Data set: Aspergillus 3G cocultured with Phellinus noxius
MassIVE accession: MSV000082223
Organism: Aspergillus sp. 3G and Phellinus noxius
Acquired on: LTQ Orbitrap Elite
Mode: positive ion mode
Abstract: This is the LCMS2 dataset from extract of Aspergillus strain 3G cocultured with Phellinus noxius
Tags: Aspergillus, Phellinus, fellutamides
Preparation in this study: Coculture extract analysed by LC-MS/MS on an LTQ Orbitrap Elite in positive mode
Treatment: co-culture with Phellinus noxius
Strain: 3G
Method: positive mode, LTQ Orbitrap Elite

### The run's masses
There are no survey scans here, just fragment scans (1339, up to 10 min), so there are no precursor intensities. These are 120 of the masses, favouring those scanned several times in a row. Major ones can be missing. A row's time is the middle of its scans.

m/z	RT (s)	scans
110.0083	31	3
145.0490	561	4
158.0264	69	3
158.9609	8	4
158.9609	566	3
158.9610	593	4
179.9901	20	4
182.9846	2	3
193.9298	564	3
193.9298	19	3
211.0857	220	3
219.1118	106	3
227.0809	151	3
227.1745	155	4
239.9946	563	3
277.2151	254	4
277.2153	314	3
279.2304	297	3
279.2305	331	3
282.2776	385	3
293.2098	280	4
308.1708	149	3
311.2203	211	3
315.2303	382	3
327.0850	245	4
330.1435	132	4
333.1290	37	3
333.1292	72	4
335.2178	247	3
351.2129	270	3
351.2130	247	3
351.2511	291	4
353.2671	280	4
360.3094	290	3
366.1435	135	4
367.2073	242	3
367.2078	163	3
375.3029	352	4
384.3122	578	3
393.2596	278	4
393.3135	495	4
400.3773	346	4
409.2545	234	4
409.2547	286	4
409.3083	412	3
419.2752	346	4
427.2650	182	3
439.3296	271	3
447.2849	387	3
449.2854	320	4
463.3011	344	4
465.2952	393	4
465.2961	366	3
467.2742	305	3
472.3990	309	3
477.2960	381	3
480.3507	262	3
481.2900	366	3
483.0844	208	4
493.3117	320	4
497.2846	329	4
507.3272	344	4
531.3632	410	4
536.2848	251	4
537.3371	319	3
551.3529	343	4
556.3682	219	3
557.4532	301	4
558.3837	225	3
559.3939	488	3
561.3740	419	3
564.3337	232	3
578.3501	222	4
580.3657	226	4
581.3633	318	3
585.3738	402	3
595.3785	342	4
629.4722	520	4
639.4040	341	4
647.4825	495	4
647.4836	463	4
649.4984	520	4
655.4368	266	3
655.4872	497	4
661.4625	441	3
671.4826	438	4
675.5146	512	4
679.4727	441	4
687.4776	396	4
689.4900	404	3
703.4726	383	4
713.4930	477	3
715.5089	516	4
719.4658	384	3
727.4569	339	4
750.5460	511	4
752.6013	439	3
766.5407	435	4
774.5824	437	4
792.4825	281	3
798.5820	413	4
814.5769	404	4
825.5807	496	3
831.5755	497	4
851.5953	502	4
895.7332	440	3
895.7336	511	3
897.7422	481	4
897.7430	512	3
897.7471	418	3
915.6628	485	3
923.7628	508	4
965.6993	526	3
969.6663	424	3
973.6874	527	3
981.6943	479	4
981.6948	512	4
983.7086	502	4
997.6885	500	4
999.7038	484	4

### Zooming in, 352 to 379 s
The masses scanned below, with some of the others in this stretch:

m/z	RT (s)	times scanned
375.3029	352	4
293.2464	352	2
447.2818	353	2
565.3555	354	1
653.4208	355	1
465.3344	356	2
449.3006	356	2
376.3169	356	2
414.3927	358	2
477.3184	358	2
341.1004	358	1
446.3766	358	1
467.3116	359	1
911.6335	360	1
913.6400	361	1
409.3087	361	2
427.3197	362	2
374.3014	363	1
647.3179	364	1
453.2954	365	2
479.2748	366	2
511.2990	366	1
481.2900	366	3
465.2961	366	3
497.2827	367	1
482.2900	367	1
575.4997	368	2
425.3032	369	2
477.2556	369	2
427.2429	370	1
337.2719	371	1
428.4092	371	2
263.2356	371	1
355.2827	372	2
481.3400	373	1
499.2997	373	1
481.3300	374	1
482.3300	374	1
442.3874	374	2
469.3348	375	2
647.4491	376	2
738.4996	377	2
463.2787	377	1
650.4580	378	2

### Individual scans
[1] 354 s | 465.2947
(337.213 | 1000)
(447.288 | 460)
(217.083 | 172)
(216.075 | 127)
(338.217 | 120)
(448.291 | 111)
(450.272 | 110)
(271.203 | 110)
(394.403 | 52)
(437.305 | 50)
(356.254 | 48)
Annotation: Composition C28H42NaO4+; not identified further. Another ion of the same compound would help confirm this. Estimated probability 0.96.
Peak formulas, by exact mass:
  450.272 = C27H39NaO4+•
  447.288 = C28H40NaO3+ (loss of H2O)
  337.213 = C21H30NaO2+ (loss of C7H12O2)
  271.203 = C17H28NaO+ (loss of C11H14O3)
  217.083 = C11H14NaO3+
  216.075 = C11H13NaO3+•

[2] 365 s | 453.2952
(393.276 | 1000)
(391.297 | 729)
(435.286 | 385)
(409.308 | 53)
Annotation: Best ion formula, uncertain: C27H42NaO4+. Estimated probability 0.58.
Peak formulas, by exact mass:
  435.286 = C27H40NaO3+ (loss of H2O)
  409.308 = C26H42NaO2+ (loss of CO2)
  393.276 = C25H38NaO2+ (loss of C2H4O2)
  391.297 = C26H40NaO+ (loss of CH2O3)

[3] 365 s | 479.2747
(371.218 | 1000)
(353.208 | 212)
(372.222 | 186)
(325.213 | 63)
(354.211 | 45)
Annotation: C28H40NaO5+; most likely C28H40O5 as [M+Na]+. No structure assigned. Estimated probability 0.80. Likely class: Prenol lipids.
Peak formulas, by exact mass:
  371.218 = C21H32NaO4+ (loss of C7H8O)
  353.208 = C21H30NaO3+ (loss of C7H10O2)
  325.213 = C20H30NaO2+ (loss of C8H10O3)

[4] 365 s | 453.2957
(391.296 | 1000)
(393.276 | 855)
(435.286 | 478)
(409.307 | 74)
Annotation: Best ion formula, uncertain: C27H42NaO4+. Estimated probability 0.58.
Peak formulas, by exact mass:
  435.286 = C27H40NaO3+ (loss of H2O)
  409.307 = C26H42NaO2+ (loss of CO2)
  393.276 = C25H38NaO2+ (loss of C2H4O2)
  391.296 = C26H40NaO+ (loss of CH2O3)

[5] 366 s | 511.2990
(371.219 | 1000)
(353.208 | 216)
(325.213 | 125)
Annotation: Best ion formula, uncertain: C26H43N2O8+.

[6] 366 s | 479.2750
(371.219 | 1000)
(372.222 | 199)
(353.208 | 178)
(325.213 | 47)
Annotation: C28H40NaO5+; most likely C28H40O5 as [M+Na]+. No structure assigned. Estimated probability 0.80. Likely class: Prenol lipids.
Peak formulas, by exact mass:
  371.219 = C21H32NaO4+ (loss of C7H8O)
  353.208 = C21H30NaO3+ (loss of C7H10O2)
  325.213 = C20H30NaO2+ (loss of C8H10O3)

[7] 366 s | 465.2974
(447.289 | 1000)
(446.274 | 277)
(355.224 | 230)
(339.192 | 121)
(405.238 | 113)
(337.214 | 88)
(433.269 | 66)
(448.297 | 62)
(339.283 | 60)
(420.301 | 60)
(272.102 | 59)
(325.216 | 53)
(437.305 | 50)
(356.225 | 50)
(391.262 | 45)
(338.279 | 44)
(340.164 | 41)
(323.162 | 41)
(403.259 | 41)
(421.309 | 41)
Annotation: Neutral losses: H2O to 447.289. Tentative formulas, best first: C22H45N2O6S+, score 0.09.

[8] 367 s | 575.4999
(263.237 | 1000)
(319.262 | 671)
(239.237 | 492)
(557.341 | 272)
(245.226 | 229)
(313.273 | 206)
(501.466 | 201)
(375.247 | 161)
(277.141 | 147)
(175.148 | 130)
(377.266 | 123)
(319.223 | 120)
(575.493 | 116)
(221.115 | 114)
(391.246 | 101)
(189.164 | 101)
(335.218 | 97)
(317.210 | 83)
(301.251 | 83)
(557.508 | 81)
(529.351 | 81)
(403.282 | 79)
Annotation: Best ion formula, uncertain: C37H67O4+.
Peak formulas, by exact mass:
  501.466 = C34H61O2+ (loss of C3H6O2)
  319.262 = C21H35O2+
  313.273 = C19H37O3+
  301.251 = C21H33O+
  263.237 = C18H31O+
  245.226 = C18H29+
  239.237 = C16H31O+
  189.164 = C14H21+
  175.148 = C13H19+

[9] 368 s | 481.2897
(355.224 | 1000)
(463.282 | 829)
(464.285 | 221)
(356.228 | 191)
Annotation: Neutral losses: H2O to 463.282.

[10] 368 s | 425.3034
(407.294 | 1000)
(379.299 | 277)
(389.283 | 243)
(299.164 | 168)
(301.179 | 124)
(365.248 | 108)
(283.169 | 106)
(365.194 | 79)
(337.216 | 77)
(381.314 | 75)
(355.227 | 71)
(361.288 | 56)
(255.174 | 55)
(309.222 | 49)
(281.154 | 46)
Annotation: Composition C28H41O3+; not identified further. Estimated probability 1.00.
Peak formulas, by exact mass:
  407.294 = C28H39O2+ (loss of H2O)
  389.283 = C28H37O+ (loss of 2 H2O)
  381.314 = C27H41O+ (loss of CO2)
  379.299 = C27H39O+ (loss of CH2O2)
  361.288 = C27H37+ (loss of CH2O2 + H2O)
  355.227 = C23H31O3+ (loss of C5H10)
  337.216 = C23H29O2+ (loss of C5H12O)
  309.222 = C22H29O+ (loss of C6H12O2)
  301.179 = C19H25O3+ (loss of C9H16)
  299.164 = C19H23O3+ (loss of C9H18)
  283.169 = C19H23O2+ (loss of C9H18O)
  281.154 = C19H21O2+ (loss of C9H20O)
  255.174 = C18H23O+ (loss of C10H18O2)

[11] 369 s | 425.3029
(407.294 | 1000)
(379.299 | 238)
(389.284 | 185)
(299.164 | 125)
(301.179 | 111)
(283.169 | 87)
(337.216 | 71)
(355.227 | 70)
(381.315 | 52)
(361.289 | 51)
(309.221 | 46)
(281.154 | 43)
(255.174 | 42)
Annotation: Composition C28H41O3+; not identified further. Estimated probability 1.00.
Peak formulas, by exact mass:
  407.294 = C28H39O2+ (loss of H2O)
  389.284 = C28H37O+ (loss of 2 H2O)
  381.315 = C27H41O+ (loss of CO2)
  379.299 = C27H39O+ (loss of CH2O2)
  361.289 = C27H37+ (loss of CH2O2 + H2O)
  355.227 = C23H31O3+ (loss of C5H10)
  337.216 = C23H29O2+ (loss of C5H12O)
  309.221 = C22H29O+ (loss of C6H12O2)
  301.179 = C19H25O3+ (loss of C9H16)
  299.164 = C19H23O3+ (loss of C9H18)
  283.169 = C19H23O2+ (loss of C9H18O)
  281.154 = C19H21O2+ (loss of C9H20O)
  255.174 = C18H23O+ (loss of C10H18O2)

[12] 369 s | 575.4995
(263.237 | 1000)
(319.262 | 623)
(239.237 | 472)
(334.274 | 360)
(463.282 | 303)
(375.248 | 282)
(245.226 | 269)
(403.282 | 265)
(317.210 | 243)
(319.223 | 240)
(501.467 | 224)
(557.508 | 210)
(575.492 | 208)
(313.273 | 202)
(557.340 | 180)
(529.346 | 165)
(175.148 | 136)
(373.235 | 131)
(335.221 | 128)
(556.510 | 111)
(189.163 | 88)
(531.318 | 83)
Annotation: Best ion formula, uncertain: C37H67O4+. Estimated probability 0.59.
Peak formulas, by exact mass:
  501.467 = C34H61O2+ (loss of C3H6O2)
  335.221 = C20H31O4+
  319.262 = C21H35O2+
  313.273 = C19H37O3+
  263.237 = C18H31O+
  245.226 = C18H29+
  239.237 = C16H31O+
  189.163 = C14H21+
  175.148 = C13H19+

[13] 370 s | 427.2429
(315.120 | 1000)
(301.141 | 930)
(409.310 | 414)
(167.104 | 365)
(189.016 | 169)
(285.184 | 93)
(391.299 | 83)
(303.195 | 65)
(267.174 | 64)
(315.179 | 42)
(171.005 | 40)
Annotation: C24H36NaO5+; most likely C24H36O5 as [M+Na]+. No structure assigned. Estimated probability 0.95. Likely class: Benzene and substituted derivatives.
Peak formulas, by exact mass:
  315.120 = C16H20NaO5+ (loss of C8H16)
  303.195 = C19H27O3+ (loss of C5H9NaO2)
  301.141 = C16H22NaO4+ (loss of C8H14O)
  285.184 = C19H25O2+ (loss of C5H11NaO3)
  267.174 = C19H23O+
  189.016 = C8H6NaO4+
  167.104 = C8H16NaO2+
Chance of each structure for C24H36O5 [M+Na]+:
  2-O-octanoyl 1-O-octyl benzene-1,2-dicarboxylate, CCCCCCCCOC(=O)c1ccccc1C(=O)OC(=O)CCCCCCC 7%
  CCCCC(CC)COC(=O)c1ccccc1C(=O)OCC(CC)CCC(C)=O (in silico) 4%
  not listed 89%

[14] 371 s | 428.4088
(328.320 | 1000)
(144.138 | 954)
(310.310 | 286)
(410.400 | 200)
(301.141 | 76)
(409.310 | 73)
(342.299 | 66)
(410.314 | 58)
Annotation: Neutral losses: H2O to 410.400. Tentative formulas, best first: C26H54NO3+, score 0.84. Top candidate: [M+H]+ of C26H53NO3. Assuming C26H54NO3+: fragments: 342.299 C20H40NO3+, 328.320 C20H42NO2+, 310.310 C20H40NO+, 144.138 C8H18NO+.

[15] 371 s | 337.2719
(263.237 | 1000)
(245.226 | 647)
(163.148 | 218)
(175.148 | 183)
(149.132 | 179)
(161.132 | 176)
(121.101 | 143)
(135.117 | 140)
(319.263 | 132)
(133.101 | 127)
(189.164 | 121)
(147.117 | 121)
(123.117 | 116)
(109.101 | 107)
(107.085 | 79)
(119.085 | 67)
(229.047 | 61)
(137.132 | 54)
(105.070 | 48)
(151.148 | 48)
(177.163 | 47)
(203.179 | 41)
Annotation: Composition C21H37O3+; not identified further. Estimated probability 1.00. Likely class: Fatty Acyls.
Peak formulas, by exact mass:
  319.263 = C21H35O2+ (loss of H2O)
  263.237 = C18H31O+ (loss of C3H6O2)
  245.226 = C18H29+ (loss of C3H8O3)
  203.179 = C15H23+ (loss of C6H14O3)
  189.164 = C14H21+ (loss of C7H16O3)
  177.163 = C13H21+ (loss of C8H16O3)
  175.148 = C13H19+ (loss of C8H18O3)
  163.148 = C12H19+ (loss of C9H18O3)
  161.132 = C12H17+ (loss of C9H20O3)
  151.148 = C11H19+ (loss of C10H18O3)
  149.132 = C11H17+ (loss of C10H20O3)
  147.117 = C11H15+ (loss of C10H22O3)
  137.132 = C10H17+
  135.117 = C10H15+
  133.101 = C10H13+
  123.117 = C9H15+
  121.101 = C9H13+
  119.085 = C9H11+
  109.101 = C8H13+
  107.085 = C8H11+
  105.070 = C8H9+

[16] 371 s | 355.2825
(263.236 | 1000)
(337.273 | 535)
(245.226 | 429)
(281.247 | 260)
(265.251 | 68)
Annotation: [M+H]+ of C21H38O4. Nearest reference: MG 18:2; the fit is partial.
Peak formulas, by exact mass:
  337.273 = C21H37O3+ (loss of H2O)
  281.247 = C18H33O2+ (loss of C3H6O2)
  265.251 = C18H33O+ (loss of C3H6O3)
  263.236 = C18H31O+ (loss of C3H8O3)
  245.226 = C18H29+

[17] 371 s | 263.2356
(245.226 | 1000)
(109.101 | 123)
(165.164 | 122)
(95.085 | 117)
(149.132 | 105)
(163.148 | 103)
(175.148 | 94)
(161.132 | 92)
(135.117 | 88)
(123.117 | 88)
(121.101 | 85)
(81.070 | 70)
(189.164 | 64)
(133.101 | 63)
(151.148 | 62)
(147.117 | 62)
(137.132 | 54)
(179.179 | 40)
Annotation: Composition C18H31O+; not identified further. Estimated probability 1.00. Likely class: Fatty Acyls.
Peak formulas, by exact mass:
  245.226 = C18H29+ (loss of H2O)
  189.164 = C14H21+ (loss of C4H10O)
  179.179 = C13H23+ (loss of C5H8O)
  175.148 = C13H19+ (loss of C5H12O)
  165.164 = C12H21+ (loss of C6H10O)
  163.148 = C12H19+ (loss of C6H12O)
  161.132 = C12H17+ (loss of C6H14O)
  151.148 = C11H19+ (loss of C7H12O)
  149.132 = C11H17+ (loss of C7H14O)
  147.117 = C11H15+ (loss of C7H16O)
  137.132 = C10H17+ (loss of C8H14O)
  135.117 = C10H15+ (loss of C8H16O)
  133.101 = C10H13+ (loss of C8H18O)
  123.117 = C9H15+ (loss of C9H16O)
  121.101 = C9H13+ (loss of C9H18O)
  109.101 = C8H13+ (loss of C10H18O)
  95.085 = C7H11+ (loss of C11H20O)
  81.070 = C6H9+ (loss of C12H22O)

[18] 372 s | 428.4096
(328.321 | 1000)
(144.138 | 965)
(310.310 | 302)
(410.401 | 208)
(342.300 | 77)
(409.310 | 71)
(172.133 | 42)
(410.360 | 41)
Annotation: Neutral losses: H2O to 410.401. Fragments with one fitting formula: 144.138 C8H18NO+.

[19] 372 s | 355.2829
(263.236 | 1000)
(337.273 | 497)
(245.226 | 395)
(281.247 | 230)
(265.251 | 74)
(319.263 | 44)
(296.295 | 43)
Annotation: [M+H]+ of C21H38O4. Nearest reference: MG 18:2; the fit is partial.
Peak formulas, by exact mass:
  337.273 = C21H37O3+ (loss of H2O)
  281.247 = C18H33O2+ (loss of C3H6O2)
  263.236 = C18H31O+ (loss of C3H8O3)
  245.226 = C18H29+

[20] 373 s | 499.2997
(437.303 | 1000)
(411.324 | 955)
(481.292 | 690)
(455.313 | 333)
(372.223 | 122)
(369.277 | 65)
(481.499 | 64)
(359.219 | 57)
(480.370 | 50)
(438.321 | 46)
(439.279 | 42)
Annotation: Tentative formulas, best first: C23H48O9P+, score 0.66; C28H44NaO6+, score 0.25. Top candidate: [M+H]+ of C23H47O9P. Assuming C23H48O9P+: assigned ions: 481.292 C23H46O8P+, 455.313 C22H48O7P+, 437.303 C22H46O6P+, 411.324 C21H48O5P+, 359.219 C15H36O7P+.

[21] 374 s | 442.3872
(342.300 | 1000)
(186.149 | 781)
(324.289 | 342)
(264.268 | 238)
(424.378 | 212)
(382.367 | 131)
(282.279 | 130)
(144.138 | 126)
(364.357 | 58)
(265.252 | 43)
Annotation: C26H52NO4+; most likely C26H51NO4 as [M+H]+. No structure assigned. Estimated probability 0.94.
Peak formulas, by exact mass:
  424.378 = C26H50NO3+ (loss of H2O)
  382.367 = C24H48NO2+ (loss of C2H4O2)
  364.357 = C24H46NO+ (loss of C2H6O3)
  342.300 = C20H40NO3+ (loss of C6H12O)
  324.289 = C20H38NO2+ (loss of C6H14O2)
  282.279 = C18H36NO+ (loss of C8H16O3)
  265.252 = C18H33O+ (loss of C8H19NO3)
  264.268 = C18H34N+ (loss of C8H18O4)
  186.149 = C10H20NO2+
  144.138 = C8H18NO+

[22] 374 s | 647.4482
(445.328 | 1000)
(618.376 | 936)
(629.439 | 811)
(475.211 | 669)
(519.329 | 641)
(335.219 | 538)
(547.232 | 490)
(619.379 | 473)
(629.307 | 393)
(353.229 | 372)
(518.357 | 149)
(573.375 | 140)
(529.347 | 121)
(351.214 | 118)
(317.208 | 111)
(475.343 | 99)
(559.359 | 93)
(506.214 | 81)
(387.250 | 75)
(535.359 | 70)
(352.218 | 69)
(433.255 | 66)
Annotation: Best ion formula, uncertain: C38H63O8+.

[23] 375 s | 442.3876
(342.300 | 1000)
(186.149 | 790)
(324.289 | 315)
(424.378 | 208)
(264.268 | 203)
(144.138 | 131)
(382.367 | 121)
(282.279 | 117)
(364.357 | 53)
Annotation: C26H52NO4+; most likely C26H51NO4 as [M+H]+. No structure assigned. Estimated probability 0.94.
Peak formulas, by exact mass:
  424.378 = C26H50NO3+ (loss of H2O)
  382.367 = C24H48NO2+ (loss of C2H4O2)
  364.357 = C24H46NO+ (loss of C2H6O3)
  342.300 = C20H40NO3+ (loss of C6H12O)
  324.289 = C20H38NO2+ (loss of C6H14O2)
  282.279 = C18H36NO+ (loss of C8H16O3)
  264.268 = C18H34N+ (loss of C8H18O4)
  186.149 = C10H20NO2+
  144.138 = C8H18NO+

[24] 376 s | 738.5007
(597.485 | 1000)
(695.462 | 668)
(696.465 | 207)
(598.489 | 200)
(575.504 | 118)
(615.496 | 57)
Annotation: C39H74NNaO8P+; most likely C39H74NO8P as [M+Na]+. No structure assigned. Estimated probability 0.88.
Peak formulas, by exact mass:
  695.462 = C37H69NaO8P+ (loss of C2H5N)
  615.496 = C37H68NaO5+ (loss of C2H6NO3P)
  575.504 = C37H67O4+ (loss of C2H7NNaO4P)

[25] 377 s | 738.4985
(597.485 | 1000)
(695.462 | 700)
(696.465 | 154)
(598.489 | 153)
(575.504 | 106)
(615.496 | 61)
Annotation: C39H74NNaO8P+; most likely C39H74NO8P as [M+Na]+. No structure assigned. Estimated probability 0.88. Likely class: Glycerophospholipids.
Peak formulas, by exact mass:
  695.462 = C37H69NaO8P+ (loss of C2H5N)
  615.496 = C37H68NaO5+ (loss of C2H6NO3P)
  575.504 = C37H67O4+ (loss of C2H7NNaO4P)

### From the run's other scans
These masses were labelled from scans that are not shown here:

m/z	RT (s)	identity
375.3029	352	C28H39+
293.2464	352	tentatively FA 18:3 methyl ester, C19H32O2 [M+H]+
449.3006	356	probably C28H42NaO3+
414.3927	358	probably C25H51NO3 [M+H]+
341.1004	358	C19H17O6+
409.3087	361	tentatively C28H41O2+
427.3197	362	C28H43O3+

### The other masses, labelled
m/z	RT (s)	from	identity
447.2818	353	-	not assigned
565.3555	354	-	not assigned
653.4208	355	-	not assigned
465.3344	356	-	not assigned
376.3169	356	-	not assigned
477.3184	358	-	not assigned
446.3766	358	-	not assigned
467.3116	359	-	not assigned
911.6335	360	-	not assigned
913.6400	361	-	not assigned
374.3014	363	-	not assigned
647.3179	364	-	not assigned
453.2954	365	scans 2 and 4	tentatively C27H42NaO4+
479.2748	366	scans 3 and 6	probably C28H40O5 [M+Na]+
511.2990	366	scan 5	tentatively C26H43N2O8+
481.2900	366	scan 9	not assigned
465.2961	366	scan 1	probably C28H42NaO4+
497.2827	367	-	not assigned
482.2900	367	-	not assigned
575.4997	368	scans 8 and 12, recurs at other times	tentatively C37H67O4+ (perhaps background, or a peak's tail)
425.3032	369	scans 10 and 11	C28H41O3+
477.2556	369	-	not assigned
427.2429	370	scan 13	probably C24H36O5 [M+Na]+
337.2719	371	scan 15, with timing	probably [M+H-H2O]+ of the molecule that gives 355.2827 (tentatively MG 18:2 or an isomer)
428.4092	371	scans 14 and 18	not assigned
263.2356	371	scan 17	C18H31O+
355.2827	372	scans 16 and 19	tentatively MG 18:2 or an isomer, C21H38O4 [M+H]+
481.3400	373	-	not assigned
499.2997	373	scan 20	not assigned
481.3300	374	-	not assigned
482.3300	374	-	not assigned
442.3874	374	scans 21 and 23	probably C26H51NO4 [M+H]+
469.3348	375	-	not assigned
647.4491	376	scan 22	tentatively C38H63O8+
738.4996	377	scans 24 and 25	probably C39H74NO8P [M+Na]+
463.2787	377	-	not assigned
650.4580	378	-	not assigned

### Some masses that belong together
- At 372 s, 2 masses probably come from one molecule, tentatively MG 18:2 or an isomer (C21H38O4): 355.2827 [M+H]+ and 337.2719 [M+H-H2O]+.